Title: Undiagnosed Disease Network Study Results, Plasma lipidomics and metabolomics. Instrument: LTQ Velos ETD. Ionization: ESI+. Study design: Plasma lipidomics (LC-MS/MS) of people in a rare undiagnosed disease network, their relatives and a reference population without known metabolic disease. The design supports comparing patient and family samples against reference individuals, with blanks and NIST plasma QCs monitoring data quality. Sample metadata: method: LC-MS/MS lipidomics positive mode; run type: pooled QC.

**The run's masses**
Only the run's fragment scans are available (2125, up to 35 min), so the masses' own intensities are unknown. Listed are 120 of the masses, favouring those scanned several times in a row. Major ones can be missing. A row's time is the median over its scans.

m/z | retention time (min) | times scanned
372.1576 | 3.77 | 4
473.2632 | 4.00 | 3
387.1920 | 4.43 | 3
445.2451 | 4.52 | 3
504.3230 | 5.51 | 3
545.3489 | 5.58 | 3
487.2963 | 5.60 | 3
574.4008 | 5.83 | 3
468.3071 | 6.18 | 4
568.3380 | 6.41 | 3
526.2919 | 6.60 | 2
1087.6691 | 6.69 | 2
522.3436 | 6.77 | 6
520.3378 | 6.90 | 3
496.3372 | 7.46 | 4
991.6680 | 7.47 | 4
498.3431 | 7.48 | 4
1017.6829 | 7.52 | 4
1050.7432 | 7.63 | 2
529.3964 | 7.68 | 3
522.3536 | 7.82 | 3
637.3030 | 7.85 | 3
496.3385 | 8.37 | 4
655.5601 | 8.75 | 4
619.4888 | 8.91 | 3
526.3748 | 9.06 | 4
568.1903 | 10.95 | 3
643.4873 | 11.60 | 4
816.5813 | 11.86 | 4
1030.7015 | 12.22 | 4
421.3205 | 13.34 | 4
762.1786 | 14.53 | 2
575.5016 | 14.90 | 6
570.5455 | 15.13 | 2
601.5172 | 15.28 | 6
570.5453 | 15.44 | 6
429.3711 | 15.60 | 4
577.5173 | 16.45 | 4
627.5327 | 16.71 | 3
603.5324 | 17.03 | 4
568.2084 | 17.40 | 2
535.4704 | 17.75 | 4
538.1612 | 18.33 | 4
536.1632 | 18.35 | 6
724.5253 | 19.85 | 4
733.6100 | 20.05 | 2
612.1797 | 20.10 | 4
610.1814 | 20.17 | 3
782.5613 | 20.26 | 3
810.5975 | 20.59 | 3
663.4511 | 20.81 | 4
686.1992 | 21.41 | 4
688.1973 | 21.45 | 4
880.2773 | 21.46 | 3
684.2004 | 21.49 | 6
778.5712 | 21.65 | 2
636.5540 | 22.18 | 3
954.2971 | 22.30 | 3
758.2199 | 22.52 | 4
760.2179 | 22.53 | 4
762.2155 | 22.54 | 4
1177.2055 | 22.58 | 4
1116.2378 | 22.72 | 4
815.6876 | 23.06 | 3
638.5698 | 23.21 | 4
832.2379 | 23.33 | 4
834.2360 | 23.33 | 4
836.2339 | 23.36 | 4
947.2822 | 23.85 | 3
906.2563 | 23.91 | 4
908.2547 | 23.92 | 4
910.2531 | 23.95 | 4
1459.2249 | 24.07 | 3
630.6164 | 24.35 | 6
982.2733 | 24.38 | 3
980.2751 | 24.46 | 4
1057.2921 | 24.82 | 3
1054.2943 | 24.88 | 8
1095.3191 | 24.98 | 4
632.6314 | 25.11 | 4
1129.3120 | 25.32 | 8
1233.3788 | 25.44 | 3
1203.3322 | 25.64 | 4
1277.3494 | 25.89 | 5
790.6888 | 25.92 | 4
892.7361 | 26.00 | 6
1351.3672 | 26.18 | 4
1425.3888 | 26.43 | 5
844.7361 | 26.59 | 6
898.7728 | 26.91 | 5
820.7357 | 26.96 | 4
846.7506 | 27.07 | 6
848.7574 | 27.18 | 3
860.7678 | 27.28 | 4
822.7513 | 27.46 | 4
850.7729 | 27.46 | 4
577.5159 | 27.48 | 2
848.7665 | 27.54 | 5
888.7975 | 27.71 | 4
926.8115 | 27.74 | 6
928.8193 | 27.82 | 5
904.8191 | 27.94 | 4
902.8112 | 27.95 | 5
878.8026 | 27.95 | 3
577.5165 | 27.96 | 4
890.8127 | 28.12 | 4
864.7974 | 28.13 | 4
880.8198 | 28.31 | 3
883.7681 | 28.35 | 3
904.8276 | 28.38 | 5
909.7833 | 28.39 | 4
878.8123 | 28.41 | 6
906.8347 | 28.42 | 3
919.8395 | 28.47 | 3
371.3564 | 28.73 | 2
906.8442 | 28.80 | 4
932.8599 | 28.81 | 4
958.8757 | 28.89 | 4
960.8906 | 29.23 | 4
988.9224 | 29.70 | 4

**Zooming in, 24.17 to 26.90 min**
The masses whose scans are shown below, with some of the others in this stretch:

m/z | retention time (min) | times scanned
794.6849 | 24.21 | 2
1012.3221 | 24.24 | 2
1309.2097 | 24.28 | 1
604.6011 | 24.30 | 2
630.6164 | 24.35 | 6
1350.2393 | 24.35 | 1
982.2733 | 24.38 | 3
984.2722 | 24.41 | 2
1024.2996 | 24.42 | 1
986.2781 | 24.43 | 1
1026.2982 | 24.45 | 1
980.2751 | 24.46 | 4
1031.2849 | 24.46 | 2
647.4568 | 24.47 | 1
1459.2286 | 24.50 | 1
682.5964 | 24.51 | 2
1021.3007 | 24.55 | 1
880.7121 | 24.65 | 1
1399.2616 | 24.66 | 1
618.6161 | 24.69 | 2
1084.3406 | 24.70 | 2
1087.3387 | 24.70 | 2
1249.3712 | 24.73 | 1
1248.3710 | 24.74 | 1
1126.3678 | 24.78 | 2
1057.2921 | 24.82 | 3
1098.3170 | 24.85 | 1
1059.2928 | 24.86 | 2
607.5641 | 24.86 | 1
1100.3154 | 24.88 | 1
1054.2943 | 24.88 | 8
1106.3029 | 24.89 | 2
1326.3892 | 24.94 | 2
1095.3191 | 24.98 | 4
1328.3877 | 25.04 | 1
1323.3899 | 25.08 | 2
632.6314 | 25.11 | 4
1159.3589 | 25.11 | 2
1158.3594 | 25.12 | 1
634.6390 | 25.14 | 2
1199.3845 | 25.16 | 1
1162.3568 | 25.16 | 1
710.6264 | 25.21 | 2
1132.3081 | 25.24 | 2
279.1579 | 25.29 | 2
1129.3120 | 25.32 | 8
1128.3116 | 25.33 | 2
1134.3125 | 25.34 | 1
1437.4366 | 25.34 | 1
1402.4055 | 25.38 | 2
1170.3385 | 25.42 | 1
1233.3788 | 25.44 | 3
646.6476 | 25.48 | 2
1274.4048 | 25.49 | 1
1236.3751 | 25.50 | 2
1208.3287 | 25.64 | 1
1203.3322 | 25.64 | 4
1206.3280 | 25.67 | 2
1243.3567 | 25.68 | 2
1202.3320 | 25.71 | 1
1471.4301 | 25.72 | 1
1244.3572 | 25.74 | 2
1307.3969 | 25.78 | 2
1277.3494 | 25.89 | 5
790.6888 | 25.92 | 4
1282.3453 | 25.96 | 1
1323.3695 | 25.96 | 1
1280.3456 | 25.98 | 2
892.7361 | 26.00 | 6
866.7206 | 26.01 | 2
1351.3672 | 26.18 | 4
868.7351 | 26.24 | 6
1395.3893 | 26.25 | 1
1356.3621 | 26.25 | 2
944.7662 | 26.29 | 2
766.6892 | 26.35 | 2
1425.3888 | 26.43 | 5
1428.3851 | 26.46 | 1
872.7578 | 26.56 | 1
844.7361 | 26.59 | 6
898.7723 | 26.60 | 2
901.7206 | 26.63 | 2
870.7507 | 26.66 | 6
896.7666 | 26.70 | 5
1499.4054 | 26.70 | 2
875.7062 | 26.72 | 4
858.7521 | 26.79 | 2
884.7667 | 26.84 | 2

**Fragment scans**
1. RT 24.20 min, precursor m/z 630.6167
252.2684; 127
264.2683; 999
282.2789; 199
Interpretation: A weak lead: Cer 42:2;O2, C42H81NO3, [M+H-H2O]+. (p = 0.67).
Peak assignments: 252.2684: C17H34N+ | 264.2683: C18H34N+ | 282.2789: C18H36NO+

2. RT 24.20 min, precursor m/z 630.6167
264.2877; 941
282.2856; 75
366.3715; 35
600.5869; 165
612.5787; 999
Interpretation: The ion is C42H80NO2+. This scan alone may not settle the call.

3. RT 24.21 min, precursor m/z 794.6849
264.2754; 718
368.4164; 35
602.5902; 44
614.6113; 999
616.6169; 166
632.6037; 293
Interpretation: The ion is C48H92NO7+. This scan alone may not settle the call.

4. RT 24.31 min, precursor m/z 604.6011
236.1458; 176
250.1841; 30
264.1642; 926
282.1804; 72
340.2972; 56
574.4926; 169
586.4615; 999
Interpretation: The ion is C40H78NO2+. This scan alone may not settle the call. Much of the strong signal is not assigned to this ion.

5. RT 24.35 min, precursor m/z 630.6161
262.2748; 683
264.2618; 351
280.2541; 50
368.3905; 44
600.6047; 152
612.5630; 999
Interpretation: The ion is C42H80NO2+. This scan alone may not settle the call. Much of the strong signal is not assigned to this ion.

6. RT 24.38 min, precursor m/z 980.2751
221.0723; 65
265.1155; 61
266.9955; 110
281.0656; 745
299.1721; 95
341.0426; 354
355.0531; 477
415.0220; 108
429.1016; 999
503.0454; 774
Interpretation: Reads as siloxane background ion. This scan alone may not settle the call. (p = 0.93)

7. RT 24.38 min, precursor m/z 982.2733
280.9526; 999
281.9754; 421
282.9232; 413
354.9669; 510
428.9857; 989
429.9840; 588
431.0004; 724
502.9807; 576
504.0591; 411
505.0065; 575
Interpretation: Reads as siloxane background ion. This scan alone may not settle the call. (p = 0.93)

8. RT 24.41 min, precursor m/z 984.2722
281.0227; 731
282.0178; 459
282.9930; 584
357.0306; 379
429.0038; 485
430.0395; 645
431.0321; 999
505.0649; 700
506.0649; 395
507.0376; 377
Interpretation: Reads as siloxane background ion. This scan alone may not settle the call. (p = 0.93)

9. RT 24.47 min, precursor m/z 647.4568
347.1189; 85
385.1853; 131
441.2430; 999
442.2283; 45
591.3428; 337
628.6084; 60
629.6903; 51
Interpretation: The ion is C42H64O3P+. This scan alone may not settle the call.

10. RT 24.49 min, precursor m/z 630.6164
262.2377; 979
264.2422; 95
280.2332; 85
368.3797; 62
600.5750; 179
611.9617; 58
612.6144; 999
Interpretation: Tentative composition C42H80NO2+. This scan alone may not settle the call.

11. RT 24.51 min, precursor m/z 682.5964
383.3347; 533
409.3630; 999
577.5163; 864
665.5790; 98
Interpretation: Tentative composition C41H80NO6+.

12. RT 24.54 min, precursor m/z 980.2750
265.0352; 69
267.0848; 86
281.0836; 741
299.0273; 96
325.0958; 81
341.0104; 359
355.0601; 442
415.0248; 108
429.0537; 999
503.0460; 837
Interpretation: C45H51NNaO22+; most likely C45H51NO22 as [M+Na]+. No structure assigned. This scan alone may not settle the call. (p = 0.84).
Peak assignments: 265.0352: C12H9O7+ | 281.0836: C8H18NaO9+ | 341.0104: C11H10NaO11+

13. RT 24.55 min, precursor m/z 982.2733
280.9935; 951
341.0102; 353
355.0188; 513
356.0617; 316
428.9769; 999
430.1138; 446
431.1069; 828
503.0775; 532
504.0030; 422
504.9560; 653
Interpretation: Tentative composition C43H52NO25+. This scan alone may not settle the call. (p = 0.66).
Peak assignments: 356.0617: C14H14NO10+ | 428.9769: C11H9O18+ | 430.1138: C21H20NO9+

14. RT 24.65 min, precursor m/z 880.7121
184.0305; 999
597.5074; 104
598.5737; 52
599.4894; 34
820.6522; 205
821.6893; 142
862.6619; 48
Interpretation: A weak lead: PC O-44:4, C52H98NO7P, [M+H]+. This scan alone may not settle the call. (p = 0.67).
Peak assignments: 598.5737: C37H76NO4+ | 820.6522: C49H91NO6P+

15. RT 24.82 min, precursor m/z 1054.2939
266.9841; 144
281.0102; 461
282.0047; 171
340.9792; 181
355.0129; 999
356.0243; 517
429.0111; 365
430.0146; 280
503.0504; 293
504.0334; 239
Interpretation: Reads as siloxane background ion. This scan alone may not settle the call. (p = 0.93)

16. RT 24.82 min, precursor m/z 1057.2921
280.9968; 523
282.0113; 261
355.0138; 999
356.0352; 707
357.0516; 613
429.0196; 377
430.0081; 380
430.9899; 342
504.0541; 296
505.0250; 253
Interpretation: Reads as siloxane background ion. This scan alone may not settle the call. (p = 0.93)

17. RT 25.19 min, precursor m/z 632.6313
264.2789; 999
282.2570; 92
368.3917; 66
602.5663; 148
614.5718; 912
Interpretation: Reads as inorganic or metal-containing ion. (p = 0.80)

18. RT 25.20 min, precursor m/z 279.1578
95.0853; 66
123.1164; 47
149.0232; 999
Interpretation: Tentatively Dibutyl phthalate, CCCCOC(=O)c1ccccc1C(=O)OCCCC or a related isomer (C16H22O4, [M+H]+). (p = 0.52). Class: Benzene and substituted derivatives.
Peak assignments: 95.0853: C7H11+ | 123.1164: C9H15+ | 149.0232: C8H5O3+

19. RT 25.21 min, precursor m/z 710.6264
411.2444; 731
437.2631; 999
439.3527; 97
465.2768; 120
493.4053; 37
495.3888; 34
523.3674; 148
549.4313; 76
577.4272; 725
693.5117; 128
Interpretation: The ion is C43H84NO6+. This scan alone may not settle the call. Much of the strong signal is not assigned to this ion.

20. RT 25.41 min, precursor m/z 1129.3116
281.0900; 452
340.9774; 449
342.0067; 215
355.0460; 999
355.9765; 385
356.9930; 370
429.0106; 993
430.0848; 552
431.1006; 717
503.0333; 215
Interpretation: Reads as siloxane background ion. This scan alone may not settle the call. (p = 0.93)

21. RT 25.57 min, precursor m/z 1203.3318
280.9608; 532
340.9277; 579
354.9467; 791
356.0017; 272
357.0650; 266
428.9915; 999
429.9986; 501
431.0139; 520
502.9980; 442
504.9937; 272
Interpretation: Reads as siloxane background ion. This scan alone may not settle the call. (p = 0.93)

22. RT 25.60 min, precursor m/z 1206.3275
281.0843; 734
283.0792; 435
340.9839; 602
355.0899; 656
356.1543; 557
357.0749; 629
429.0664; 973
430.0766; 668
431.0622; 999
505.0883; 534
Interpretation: Reads as siloxane background ion. This scan alone may not settle the call. (p = 0.93)

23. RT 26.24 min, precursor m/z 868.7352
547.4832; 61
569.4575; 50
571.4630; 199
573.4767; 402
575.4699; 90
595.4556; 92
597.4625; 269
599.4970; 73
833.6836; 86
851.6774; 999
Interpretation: Tentative composition C55H98NO6+. Much of the strong signal is not assigned to this ion.

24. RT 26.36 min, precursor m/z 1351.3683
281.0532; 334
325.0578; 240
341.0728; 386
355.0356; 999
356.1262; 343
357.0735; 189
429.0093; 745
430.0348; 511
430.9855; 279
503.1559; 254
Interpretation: Reads as siloxane background ion. This scan alone may not settle the call. (p = 0.93)

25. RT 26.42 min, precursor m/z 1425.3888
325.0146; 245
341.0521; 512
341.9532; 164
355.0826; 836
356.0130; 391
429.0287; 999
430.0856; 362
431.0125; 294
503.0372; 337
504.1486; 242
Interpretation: Reads as siloxane background ion. This scan alone may not settle the call. (p = 0.93)

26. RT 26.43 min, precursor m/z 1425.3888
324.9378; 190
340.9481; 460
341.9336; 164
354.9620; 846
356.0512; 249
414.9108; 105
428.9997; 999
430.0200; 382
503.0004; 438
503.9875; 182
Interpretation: Reads as siloxane background ion. This scan alone may not settle the call. (p = 0.93)

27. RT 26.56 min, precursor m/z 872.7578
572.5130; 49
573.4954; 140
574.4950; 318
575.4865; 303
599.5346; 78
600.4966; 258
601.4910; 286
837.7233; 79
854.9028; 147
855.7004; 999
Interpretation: The ion is C55H100NO6+. The selected precursor is its M+2 isotope peak.

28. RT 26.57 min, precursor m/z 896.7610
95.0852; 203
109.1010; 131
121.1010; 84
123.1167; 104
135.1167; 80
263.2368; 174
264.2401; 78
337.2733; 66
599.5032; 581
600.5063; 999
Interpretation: Tentative composition C57H102NO6+.
Peak assignments: 95.0852: C7H11+ | 109.1010: C8H13+ | 121.1010: C9H13+ | 123.1167: C9H15+ | 135.1167: C10H15+ | 263.2368: C18H31O+ | 337.2733: C21H37O3+ | 599.5032: C39H67O4+

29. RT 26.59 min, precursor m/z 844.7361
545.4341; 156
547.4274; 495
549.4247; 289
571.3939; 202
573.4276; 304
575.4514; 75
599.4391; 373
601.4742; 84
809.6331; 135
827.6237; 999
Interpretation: The ion is C53H98NO6+. This scan alone may not settle the call. Much of the strong signal is not assigned to this ion.

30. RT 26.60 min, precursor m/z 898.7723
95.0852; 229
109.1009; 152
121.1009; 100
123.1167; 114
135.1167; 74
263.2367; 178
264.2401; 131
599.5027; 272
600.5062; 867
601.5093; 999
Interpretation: The ion is C57H102NO6+. The selected precursor is its M+2 isotope peak.

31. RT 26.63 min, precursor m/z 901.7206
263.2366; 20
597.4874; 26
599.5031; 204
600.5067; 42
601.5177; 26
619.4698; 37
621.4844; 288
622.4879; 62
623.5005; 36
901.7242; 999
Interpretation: Tentative composition C57H98NaO6+.
Peak assignments: 263.2366: C18H31O+ | 901.7242: C57H98NaO6+ precursor

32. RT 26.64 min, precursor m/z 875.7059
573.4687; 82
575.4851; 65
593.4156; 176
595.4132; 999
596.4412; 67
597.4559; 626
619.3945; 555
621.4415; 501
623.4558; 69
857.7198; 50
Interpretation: The ion is C55H96NaO6+. This scan alone may not settle the call.

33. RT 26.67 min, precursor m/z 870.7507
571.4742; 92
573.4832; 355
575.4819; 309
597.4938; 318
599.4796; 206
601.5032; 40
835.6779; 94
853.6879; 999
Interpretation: Tentative composition C55H100NO6+. Much of the strong signal is not assigned to this ion.

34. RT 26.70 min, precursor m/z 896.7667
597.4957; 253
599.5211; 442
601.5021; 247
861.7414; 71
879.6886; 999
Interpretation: Tentative composition C57H102NO6+. Much of the strong signal is not assigned to this ion.

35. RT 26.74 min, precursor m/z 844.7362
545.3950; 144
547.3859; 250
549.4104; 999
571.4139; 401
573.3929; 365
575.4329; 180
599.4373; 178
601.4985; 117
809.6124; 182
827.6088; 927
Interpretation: The ion is C53H98NO6+. This scan alone may not settle the call. Much of the strong signal is not assigned to this ion.

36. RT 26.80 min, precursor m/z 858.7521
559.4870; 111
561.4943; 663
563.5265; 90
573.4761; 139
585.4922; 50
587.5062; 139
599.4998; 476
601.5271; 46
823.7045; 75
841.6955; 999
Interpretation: The ion is C54H100NO6+. (p = 0.99). Class: Glycerolipids.
Peak assignments: 573.4761: C36H63NO4+• | 599.4998: C39H67O4+

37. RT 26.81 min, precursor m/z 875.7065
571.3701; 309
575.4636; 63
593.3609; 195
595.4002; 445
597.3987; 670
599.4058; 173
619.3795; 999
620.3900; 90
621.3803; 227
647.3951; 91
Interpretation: The ion is C55H96NaO6+. This scan alone may not settle the call.

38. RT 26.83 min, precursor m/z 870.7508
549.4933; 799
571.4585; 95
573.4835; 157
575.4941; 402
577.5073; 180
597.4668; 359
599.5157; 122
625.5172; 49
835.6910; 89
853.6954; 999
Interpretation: The ion is C55H100NO6+.

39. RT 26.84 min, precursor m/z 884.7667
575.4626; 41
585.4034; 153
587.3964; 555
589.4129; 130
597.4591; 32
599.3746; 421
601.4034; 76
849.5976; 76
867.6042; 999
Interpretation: Tentative composition C56H102NO6+. This scan alone may not settle the call. Much of the strong signal is not assigned to this ion.

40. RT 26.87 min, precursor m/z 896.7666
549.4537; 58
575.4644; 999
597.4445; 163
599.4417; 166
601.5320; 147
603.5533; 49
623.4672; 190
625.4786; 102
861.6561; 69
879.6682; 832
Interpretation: The ion is C57H102NO6+. This scan alone may not settle the call.

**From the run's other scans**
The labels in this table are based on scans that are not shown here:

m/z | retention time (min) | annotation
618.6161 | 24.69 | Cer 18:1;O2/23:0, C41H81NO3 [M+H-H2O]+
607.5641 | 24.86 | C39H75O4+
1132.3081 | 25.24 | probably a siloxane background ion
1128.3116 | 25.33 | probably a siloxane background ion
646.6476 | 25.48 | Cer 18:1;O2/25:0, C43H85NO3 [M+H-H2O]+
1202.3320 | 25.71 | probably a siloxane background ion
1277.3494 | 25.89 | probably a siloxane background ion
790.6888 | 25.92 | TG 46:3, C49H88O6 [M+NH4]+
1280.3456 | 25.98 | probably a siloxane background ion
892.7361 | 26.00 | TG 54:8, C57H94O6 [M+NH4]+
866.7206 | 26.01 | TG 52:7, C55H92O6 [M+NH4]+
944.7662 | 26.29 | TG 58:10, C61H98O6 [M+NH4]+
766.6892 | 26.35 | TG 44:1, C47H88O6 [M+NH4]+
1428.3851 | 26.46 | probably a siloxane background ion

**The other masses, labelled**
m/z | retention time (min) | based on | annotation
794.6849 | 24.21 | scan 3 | probably C48H92NO7+
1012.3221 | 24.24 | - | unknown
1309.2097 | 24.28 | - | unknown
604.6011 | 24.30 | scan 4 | probably C40H78NO2+ (the spectrum may be mixed)
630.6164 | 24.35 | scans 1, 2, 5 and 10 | tentatively Cer 42:2;O2, C42H81NO3 [M+H-H2O]+
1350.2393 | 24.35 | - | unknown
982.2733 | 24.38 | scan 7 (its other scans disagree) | probably a siloxane background ion
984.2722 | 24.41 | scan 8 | probably a siloxane background ion
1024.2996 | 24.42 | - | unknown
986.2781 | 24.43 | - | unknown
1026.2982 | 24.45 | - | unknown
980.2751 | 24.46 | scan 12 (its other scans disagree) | probably C45H51NO22 [M+Na]+
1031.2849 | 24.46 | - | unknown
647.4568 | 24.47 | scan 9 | probably C42H64O3P+
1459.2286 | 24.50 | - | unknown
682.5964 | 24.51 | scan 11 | tentatively C41H80NO6+
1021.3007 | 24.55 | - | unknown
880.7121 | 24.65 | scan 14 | tentatively PC O-44:4, C52H98NO7P [M+H]+
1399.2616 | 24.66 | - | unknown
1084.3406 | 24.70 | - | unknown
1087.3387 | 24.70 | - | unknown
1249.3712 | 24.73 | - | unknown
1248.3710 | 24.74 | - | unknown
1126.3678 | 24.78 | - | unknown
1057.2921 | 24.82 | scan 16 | probably a siloxane background ion
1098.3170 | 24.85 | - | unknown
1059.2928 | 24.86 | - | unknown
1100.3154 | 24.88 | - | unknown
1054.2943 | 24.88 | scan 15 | probably a siloxane background ion
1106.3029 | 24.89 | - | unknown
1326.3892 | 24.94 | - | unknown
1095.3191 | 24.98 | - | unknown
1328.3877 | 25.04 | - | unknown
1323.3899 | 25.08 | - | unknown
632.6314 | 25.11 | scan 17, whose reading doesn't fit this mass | unknown
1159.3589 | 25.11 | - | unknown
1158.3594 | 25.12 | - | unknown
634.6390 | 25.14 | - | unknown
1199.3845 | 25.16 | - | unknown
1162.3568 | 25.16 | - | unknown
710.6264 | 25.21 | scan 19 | probably C43H84NO6+ (the spectrum may be mixed)
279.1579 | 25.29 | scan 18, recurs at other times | tentatively Dibutyl phthalate or an isomer, C16H22O4 [M+H]+, usually a lab contaminant (perhaps background, or a peak's tail)
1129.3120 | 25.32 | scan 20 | probably a siloxane background ion
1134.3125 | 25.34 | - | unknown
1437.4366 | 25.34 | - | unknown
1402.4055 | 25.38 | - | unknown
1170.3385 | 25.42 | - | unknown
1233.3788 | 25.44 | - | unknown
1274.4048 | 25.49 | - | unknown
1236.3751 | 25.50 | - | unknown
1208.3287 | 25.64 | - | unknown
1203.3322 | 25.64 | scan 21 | probably a siloxane background ion
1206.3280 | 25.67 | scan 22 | probably a siloxane background ion
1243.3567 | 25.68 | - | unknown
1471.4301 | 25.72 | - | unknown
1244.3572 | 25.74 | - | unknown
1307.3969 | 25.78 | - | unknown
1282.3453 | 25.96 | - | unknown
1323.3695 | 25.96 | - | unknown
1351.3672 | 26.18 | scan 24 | probably a siloxane background ion
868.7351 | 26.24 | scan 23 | tentatively C55H98NO6+ (the spectrum may be mixed)
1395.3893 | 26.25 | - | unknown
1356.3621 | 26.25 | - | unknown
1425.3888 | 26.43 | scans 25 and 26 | probably a siloxane background ion
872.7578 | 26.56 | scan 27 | perhaps an isotope peak of C55H100NO6+
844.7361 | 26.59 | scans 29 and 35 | probably C53H98NO6+ (the spectrum may be mixed)
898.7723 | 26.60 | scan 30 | perhaps an isotope peak of C57H102NO6+
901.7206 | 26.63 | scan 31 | tentatively C57H98NaO6+
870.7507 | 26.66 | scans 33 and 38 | tentatively C55H100NO6+ (the spectrum may be mixed)
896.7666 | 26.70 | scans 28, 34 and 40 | tentatively C57H102NO6+
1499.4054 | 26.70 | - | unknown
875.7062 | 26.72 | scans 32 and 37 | probably C55H96NaO6+
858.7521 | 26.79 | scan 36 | C54H100NO6+
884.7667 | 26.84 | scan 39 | tentatively C56H102NO6+ (the spectrum may be mixed)